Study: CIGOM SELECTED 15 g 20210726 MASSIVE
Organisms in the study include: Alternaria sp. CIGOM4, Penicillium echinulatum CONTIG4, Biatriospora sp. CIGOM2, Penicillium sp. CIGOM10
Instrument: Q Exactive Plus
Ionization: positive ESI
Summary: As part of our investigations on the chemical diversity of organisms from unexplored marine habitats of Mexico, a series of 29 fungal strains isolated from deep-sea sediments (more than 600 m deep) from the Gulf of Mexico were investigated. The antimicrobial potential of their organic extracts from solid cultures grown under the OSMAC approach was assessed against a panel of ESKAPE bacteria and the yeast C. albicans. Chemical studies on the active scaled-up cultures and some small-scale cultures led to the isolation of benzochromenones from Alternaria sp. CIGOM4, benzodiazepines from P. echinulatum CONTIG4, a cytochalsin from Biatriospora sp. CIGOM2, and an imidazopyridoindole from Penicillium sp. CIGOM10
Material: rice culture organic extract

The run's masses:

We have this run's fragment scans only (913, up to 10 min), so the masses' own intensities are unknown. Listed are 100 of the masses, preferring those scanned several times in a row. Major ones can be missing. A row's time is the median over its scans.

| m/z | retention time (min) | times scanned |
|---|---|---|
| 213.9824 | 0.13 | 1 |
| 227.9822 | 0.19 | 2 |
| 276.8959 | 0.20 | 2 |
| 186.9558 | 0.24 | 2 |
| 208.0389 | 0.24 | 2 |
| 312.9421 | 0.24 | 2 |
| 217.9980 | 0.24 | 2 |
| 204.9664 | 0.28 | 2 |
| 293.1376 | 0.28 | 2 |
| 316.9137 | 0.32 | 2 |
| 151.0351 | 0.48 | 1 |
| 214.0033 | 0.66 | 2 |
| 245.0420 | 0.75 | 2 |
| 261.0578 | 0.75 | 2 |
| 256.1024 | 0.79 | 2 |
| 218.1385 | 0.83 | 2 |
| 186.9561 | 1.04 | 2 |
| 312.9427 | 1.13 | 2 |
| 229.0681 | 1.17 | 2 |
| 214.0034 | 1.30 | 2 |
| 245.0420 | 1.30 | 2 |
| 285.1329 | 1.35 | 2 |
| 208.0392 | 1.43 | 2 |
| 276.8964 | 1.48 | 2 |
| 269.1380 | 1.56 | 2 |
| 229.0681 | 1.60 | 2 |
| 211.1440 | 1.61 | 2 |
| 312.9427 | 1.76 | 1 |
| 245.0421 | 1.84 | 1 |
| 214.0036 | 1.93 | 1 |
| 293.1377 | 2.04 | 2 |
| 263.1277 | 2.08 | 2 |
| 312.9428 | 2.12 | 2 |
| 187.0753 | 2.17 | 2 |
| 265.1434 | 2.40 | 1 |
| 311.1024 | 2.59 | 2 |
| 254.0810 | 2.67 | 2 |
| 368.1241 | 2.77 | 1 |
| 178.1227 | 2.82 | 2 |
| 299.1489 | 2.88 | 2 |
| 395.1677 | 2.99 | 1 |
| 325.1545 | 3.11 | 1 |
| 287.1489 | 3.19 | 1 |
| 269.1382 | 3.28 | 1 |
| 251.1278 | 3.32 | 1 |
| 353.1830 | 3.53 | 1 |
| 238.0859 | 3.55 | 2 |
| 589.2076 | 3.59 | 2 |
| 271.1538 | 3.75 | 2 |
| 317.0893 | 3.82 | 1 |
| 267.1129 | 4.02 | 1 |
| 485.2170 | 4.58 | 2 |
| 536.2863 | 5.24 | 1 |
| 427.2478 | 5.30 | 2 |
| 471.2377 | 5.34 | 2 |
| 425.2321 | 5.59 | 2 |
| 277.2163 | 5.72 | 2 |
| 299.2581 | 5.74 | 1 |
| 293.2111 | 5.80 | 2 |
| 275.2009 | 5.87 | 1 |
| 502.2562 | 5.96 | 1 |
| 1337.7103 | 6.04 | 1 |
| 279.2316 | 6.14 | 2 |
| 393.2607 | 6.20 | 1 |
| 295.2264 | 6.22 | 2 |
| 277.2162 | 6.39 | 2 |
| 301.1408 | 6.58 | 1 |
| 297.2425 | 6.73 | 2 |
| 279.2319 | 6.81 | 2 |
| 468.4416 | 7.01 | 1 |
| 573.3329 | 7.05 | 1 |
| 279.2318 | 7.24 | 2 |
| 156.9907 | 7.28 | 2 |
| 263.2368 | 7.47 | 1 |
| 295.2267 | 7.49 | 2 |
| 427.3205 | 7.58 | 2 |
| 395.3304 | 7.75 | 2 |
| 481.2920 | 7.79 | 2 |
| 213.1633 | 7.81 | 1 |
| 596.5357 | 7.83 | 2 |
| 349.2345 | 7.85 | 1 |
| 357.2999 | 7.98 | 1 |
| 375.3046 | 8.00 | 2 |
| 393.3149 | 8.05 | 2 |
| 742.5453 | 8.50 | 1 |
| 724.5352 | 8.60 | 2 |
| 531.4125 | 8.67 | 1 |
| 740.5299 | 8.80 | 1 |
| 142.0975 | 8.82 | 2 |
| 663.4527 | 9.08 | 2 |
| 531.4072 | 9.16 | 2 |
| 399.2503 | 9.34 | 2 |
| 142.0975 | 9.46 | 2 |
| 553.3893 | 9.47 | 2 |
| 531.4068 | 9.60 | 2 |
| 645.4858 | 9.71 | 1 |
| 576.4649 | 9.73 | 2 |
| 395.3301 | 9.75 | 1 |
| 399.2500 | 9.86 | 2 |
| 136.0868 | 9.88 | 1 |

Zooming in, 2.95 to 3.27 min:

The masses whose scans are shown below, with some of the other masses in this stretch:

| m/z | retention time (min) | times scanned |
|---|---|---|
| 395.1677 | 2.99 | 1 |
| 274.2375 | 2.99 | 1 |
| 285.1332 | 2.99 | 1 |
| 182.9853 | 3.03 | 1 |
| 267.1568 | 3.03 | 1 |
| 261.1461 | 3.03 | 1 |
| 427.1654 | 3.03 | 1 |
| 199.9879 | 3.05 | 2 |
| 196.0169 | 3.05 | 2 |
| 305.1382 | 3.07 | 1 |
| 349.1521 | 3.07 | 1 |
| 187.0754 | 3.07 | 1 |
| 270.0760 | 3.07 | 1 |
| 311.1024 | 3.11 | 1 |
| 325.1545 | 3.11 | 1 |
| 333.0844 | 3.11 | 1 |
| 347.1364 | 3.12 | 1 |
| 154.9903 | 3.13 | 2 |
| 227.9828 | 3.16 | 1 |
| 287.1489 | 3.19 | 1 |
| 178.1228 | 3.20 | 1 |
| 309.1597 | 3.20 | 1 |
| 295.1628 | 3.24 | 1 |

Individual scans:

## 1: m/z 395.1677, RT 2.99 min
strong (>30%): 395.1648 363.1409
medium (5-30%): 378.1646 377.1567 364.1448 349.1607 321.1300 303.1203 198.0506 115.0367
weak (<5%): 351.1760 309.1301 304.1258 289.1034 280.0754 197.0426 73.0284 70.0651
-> Best ion formula, uncertain: C18H28NaO8+.
Annotated peaks:
  73.0284 C3H5O2+
  115.0367 C3H8NaO3+
  303.1203 C15H20NaO5+ (C3H8O3 lost)
  309.1301 C14H22NaO6+ (C4H6O2 lost)
  321.1300 C15H22NaO6+ (C3H6O2 lost)
  363.1409 C17H24NaO7+ (CH4O lost)
  377.1567 C18H26NaO7+ (H2O lost)
  395.1648 precursor

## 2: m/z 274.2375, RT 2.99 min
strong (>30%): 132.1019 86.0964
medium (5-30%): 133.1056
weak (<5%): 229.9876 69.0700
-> Ion C15H32NO3+, likely [M+H]+ of C15H31NO3; structure open.
Annotated peaks:
  86.0964 C5H12N+ (C10H20O3 lost)
  132.1019 C6H14NO2+ (C9H18O lost)

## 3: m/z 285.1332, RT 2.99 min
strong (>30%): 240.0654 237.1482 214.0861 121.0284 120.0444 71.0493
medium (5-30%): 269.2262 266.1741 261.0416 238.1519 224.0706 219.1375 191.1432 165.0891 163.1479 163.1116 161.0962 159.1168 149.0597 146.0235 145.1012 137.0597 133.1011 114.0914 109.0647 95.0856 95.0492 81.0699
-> Low-mass fragments fit 163.1116 C11H15O+, 145.1012 C11H13+, 137.0597 C8H9O2+, 133.1011 C10H13+, 114.0914 C6H12NO+, 109.0647 C7H9O+, 95.0856 C7H11+, 95.0492 C6H7O+, 81.0699 C6H9+, 71.0493 C4H7O+. No confident formula. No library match.

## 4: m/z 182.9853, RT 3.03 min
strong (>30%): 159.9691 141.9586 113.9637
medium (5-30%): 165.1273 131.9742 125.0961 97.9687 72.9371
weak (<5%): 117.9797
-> Likely inorganic or metal-containing ion.

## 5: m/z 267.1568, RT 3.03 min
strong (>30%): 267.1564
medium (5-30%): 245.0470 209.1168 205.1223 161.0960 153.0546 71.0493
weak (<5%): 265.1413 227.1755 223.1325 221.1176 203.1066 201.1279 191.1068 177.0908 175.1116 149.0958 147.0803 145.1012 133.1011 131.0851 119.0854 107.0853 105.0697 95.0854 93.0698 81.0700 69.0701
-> Low-mass fragments fit 131.0851 C10H11+, 95.0854 C7H11+, 81.0700 C6H9+, 71.0493 C4H7O+, 69.0701 C5H9+. No confident formula. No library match.

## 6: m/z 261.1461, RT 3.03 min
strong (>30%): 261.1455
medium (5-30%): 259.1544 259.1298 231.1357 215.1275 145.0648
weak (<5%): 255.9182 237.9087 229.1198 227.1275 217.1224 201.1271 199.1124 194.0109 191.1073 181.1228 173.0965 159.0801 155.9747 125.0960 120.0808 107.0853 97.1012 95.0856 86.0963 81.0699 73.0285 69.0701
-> Mass differences fit CH2O to 231.1357, CH4O to 229.1198. Low-mass fragments fit 125.0960 C8H13O+, 107.0853 C8H11+, 97.1012 C7H13+, 95.0856 C7H11+, 86.0963 C5H12N+, 81.0699 C6H9+, 73.0285 C3H5O2+, 69.0701 C5H9+. Commonly read as 86.0963 (leucine or isoleucine immonium), though other structures fit. No confident formula. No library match.

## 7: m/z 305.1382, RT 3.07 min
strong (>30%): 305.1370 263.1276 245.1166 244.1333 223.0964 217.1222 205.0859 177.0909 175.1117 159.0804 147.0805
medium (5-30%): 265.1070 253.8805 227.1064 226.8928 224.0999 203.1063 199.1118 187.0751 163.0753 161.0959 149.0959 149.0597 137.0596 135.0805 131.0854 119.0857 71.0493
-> Best ion formula, uncertain: C17H21O5+.
Annotated peaks:
  71.0493 C4H7O+
  119.0857 C9H11+ (C8H10O5 lost)
  131.0854 C10H11+ (C7H10O5 lost)
  135.0805 C9H11O+ (C8H10O4 lost)
  137.0596 C8H9O2+ (C9H12O3 lost)
  147.0805 C10H11O+ (C7H10O4 lost)
  149.0597 C9H9O2+ (C8H12O3 lost)
  149.0959 C10H13O+ (C7H8O4 lost)
  159.0804 C11H11O+ (C6H10O4 lost)
  161.0959 C11H13O+ (C6H8O4 lost)
  163.0753 C10H11O2+ (C7H10O3 lost)
  175.1117 C12H15O+ (C5H6O4 lost)
  177.0909 C11H13O2+ (C6H8O3 lost)
  187.0751 C12H11O2+ (C5H10O3 lost)
  199.1118 C14H15O+ (C3H6O4 lost)
  203.1063 C13H15O2+ (C4H6O3 lost)
  205.0859 C12H13O3+ (C5H8O2 lost)
  217.1222 C14H17O2+ (C3H4O3 lost)
  223.0964 C12H15O4+ (C5H6O lost)
  227.1064 C15H15O2+ (C2H6O3 lost)
  245.1166 C15H17O3+ (C2H4O2 lost)
  263.1276 C15H19O4+ (C2H2O lost)
  265.1070 C14H17O5+ (C3H4 lost)
  305.1370 precursor

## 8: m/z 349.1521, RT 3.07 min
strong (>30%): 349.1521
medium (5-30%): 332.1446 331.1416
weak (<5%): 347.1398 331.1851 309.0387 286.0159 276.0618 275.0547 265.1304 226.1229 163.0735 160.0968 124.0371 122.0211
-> Best ion formula, uncertain: C19H22N2NaO3+.
Annotated peaks:
  122.0211 C4H5NNaO2+
  124.0371 C4H7NNaO2+
  160.0968 C7H14NO3+ (C12H8NNa lost)
  163.0735 C8H12NaO2+ (C11H10N2O lost)
  226.1229 C15H16NO+ (C4H6NNaO2 lost)
  265.1304 C15H18N2NaO+ (C4H4O2 lost)
  331.1416 C19H20N2NaO2+ (H2O lost)
  349.1521 precursor

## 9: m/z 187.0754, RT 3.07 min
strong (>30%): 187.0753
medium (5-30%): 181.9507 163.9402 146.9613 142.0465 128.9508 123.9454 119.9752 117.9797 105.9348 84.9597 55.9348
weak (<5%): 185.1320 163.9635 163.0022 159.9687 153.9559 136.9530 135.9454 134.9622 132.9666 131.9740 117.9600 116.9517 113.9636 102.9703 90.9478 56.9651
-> Likely inorganic or metal-containing ion.

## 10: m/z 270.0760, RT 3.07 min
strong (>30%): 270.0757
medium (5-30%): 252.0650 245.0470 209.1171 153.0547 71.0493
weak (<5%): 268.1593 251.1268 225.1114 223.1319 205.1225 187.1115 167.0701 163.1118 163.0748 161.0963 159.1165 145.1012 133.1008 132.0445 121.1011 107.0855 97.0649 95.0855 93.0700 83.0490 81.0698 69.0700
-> Mass differences fit H2O to 252.0650. Low-mass fragments fit 97.0649 C6H9O+, 83.0490 C5H7O+, 71.0493 C4H7O+, 69.0700 C5H9+. No confident formula. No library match.

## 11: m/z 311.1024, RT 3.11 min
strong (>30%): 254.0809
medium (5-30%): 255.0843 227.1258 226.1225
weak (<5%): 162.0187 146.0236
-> [M+H]+ of C17H14N2O4; a weak lead is Cyclopenol, CN1C(=O)c2ccccc2N=C(O)C12OC2c1cccc(O)c1 or something close to it. A better scan would help confirm this.
Annotated peaks:
  254.0809 C15H12NO3+ (C2H3NO lost)
Possible structures for C17H14N2O4 [M+H]+ (probability):
  Cyclopenol, CN1C(=O)c2ccccc2N=C(O)C12OC2c1cccc(O)c1 (0.45)
  CN1C(=O)c2ccccc2NC(=O)C12OC2c1ccc(O)cc1 (in silico) (0.03)
  something else (0.52)

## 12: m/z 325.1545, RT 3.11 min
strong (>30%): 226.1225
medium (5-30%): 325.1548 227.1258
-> The ion is C19H21N2O3+.
Annotated peaks:
  226.1225 C15H16NO+ (C4H5NO2 lost)
  325.1548 precursor

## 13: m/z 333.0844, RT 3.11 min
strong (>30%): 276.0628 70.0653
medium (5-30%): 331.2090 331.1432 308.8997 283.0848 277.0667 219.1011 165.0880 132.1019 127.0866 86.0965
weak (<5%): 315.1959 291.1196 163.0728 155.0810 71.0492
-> Comes out with scan 11, and the two masses fit one molecule, C17H14N2O4, as [M+H]+ there and [M+Na]+ here. Going by this scan only: Best ion formula, uncertain: C17H12F3N2O2+.
Annotated peaks:
  70.0653 C4H8N+
  71.0492 C4H7O+
  276.0628 C15H9F3NO+ (C2H3NO lost)

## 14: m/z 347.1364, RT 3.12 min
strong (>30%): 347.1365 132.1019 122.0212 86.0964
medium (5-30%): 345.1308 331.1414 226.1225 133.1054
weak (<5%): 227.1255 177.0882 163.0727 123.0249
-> The ion is C19H20N2NaO3+. Another ion of the same compound would help confirm this.
Annotated peaks:
  86.0964 C5H12N+
  122.0212 C4H5NNaO2+
  132.1019 C6H14NO2+
  177.0882 C9H14NaO2+ (C10H6N2O lost)
  226.1225 C15H16NO+ (C4H4NNaO2 lost)

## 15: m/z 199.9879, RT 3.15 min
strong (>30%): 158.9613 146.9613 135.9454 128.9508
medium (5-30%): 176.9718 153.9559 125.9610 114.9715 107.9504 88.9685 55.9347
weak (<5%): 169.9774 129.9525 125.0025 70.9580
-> Likely inorganic or metal-containing ion.

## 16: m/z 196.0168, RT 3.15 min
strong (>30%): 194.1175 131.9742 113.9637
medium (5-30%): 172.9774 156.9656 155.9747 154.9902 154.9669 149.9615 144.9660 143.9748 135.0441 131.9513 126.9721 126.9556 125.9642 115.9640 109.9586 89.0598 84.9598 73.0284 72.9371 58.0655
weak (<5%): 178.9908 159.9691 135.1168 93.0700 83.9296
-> Likely inorganic or metal-containing ion.

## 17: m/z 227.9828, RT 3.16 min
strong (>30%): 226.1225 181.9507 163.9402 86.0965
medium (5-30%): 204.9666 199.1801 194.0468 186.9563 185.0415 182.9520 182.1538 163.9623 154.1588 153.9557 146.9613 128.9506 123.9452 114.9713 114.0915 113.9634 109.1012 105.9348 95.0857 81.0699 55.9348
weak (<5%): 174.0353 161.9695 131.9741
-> Likely inorganic or metal-containing ion. A better scan would help confirm this.

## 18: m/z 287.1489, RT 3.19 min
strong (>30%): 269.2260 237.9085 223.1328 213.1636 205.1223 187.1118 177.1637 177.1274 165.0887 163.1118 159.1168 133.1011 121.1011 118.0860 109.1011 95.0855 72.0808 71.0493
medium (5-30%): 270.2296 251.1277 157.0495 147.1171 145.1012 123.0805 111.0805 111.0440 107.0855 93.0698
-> The ion is C14H23O6+.
Annotated peaks:
  71.0493 C4H7O+
  93.0698 C7H9+ (C7H14O6 lost)
  95.0855 C7H11+ (C7H12O6 lost)
  107.0855 C8H11+ (C6H12O6 lost)
  109.1011 C8H13+ (C6H10O6 lost)
  111.0440 C6H7O2+ (C8H16O4 lost)
  111.0805 C7H11O+ (C7H12O5 lost)
  121.1011 C9H13+ (C5H10O6 lost)
  123.0805 C8H11O+ (C6H12O5 lost)
  133.1011 C10H13+ (C4H10O6 lost)
  145.1012 C11H13+
  147.1171 C11H15+ (C3H8O6 lost)
  157.0495 C7H9O4+ (C7H14O2 lost)
  159.1168 C12H15+
  163.1118 C11H15O+ (C3H8O5 lost)
  177.1274 C12H17O+ (C2H6O5 lost)
  187.1118 C13H15O+
  205.1223 C13H17O2+
  223.1328 C13H19O3+ (CH2O2 + H2O lost)
  251.1277 C14H19O4+ (2 H2O lost)

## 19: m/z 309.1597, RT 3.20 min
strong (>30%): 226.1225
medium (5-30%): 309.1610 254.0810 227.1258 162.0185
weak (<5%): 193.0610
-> Ion C19H21N2O2+, likely [M+H]+ of C19H20N2O2; structure open.
Annotated peaks:
  226.1225 C15H16NO+ (C4H5NO lost)
  309.1610 precursor

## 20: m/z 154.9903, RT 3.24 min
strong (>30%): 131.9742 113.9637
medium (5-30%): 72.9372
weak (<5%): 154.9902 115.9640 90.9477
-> Likely inorganic or metal-containing ion.

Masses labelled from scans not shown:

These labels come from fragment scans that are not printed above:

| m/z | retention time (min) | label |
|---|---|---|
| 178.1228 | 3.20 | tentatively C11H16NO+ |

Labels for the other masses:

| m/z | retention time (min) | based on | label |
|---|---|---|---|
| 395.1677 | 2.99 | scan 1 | tentatively C18H28NaO8+ |
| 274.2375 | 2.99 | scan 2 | probably C15H31NO3 [M+H]+ |
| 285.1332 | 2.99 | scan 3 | unknown |
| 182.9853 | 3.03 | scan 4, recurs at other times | probably an inorganic or metal-containing ion (perhaps background, or a peak's tail) |
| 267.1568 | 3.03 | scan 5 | unknown |
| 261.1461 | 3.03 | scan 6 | unknown |
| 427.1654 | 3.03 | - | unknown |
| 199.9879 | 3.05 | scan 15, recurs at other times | probably an inorganic or metal-containing ion (perhaps background, or a peak's tail) |
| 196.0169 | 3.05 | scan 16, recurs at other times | probably an inorganic or metal-containing ion (perhaps background, or a peak's tail) |
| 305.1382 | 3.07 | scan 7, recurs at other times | tentatively C17H21O5+ (perhaps background, or a peak's tail) |
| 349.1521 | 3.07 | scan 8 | tentatively C19H22N2NaO3+ |
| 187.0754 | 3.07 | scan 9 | probably an inorganic or metal-containing ion |
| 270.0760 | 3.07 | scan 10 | unknown |
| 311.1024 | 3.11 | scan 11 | tentatively Cyclopenol or an isomer, C17H14N2O4 [M+H]+ |
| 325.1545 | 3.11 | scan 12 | C19H21N2O3+ |
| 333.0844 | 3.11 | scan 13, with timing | tentatively C17H12F3N2O2+, though it may just be [M+Na]+ of the molecule that gives 311.1024 (tentatively Cyclopenol or an isomer) |
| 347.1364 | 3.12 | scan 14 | probably C19H20N2NaO3+ |
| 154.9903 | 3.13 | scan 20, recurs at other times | probably an inorganic or metal-containing ion (perhaps background, or a peak's tail) |
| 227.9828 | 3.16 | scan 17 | probably an inorganic or metal-containing ion |
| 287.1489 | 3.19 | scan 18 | C14H23O6+ |
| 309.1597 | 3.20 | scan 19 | probably C19H20N2O2 [M+H]+ |
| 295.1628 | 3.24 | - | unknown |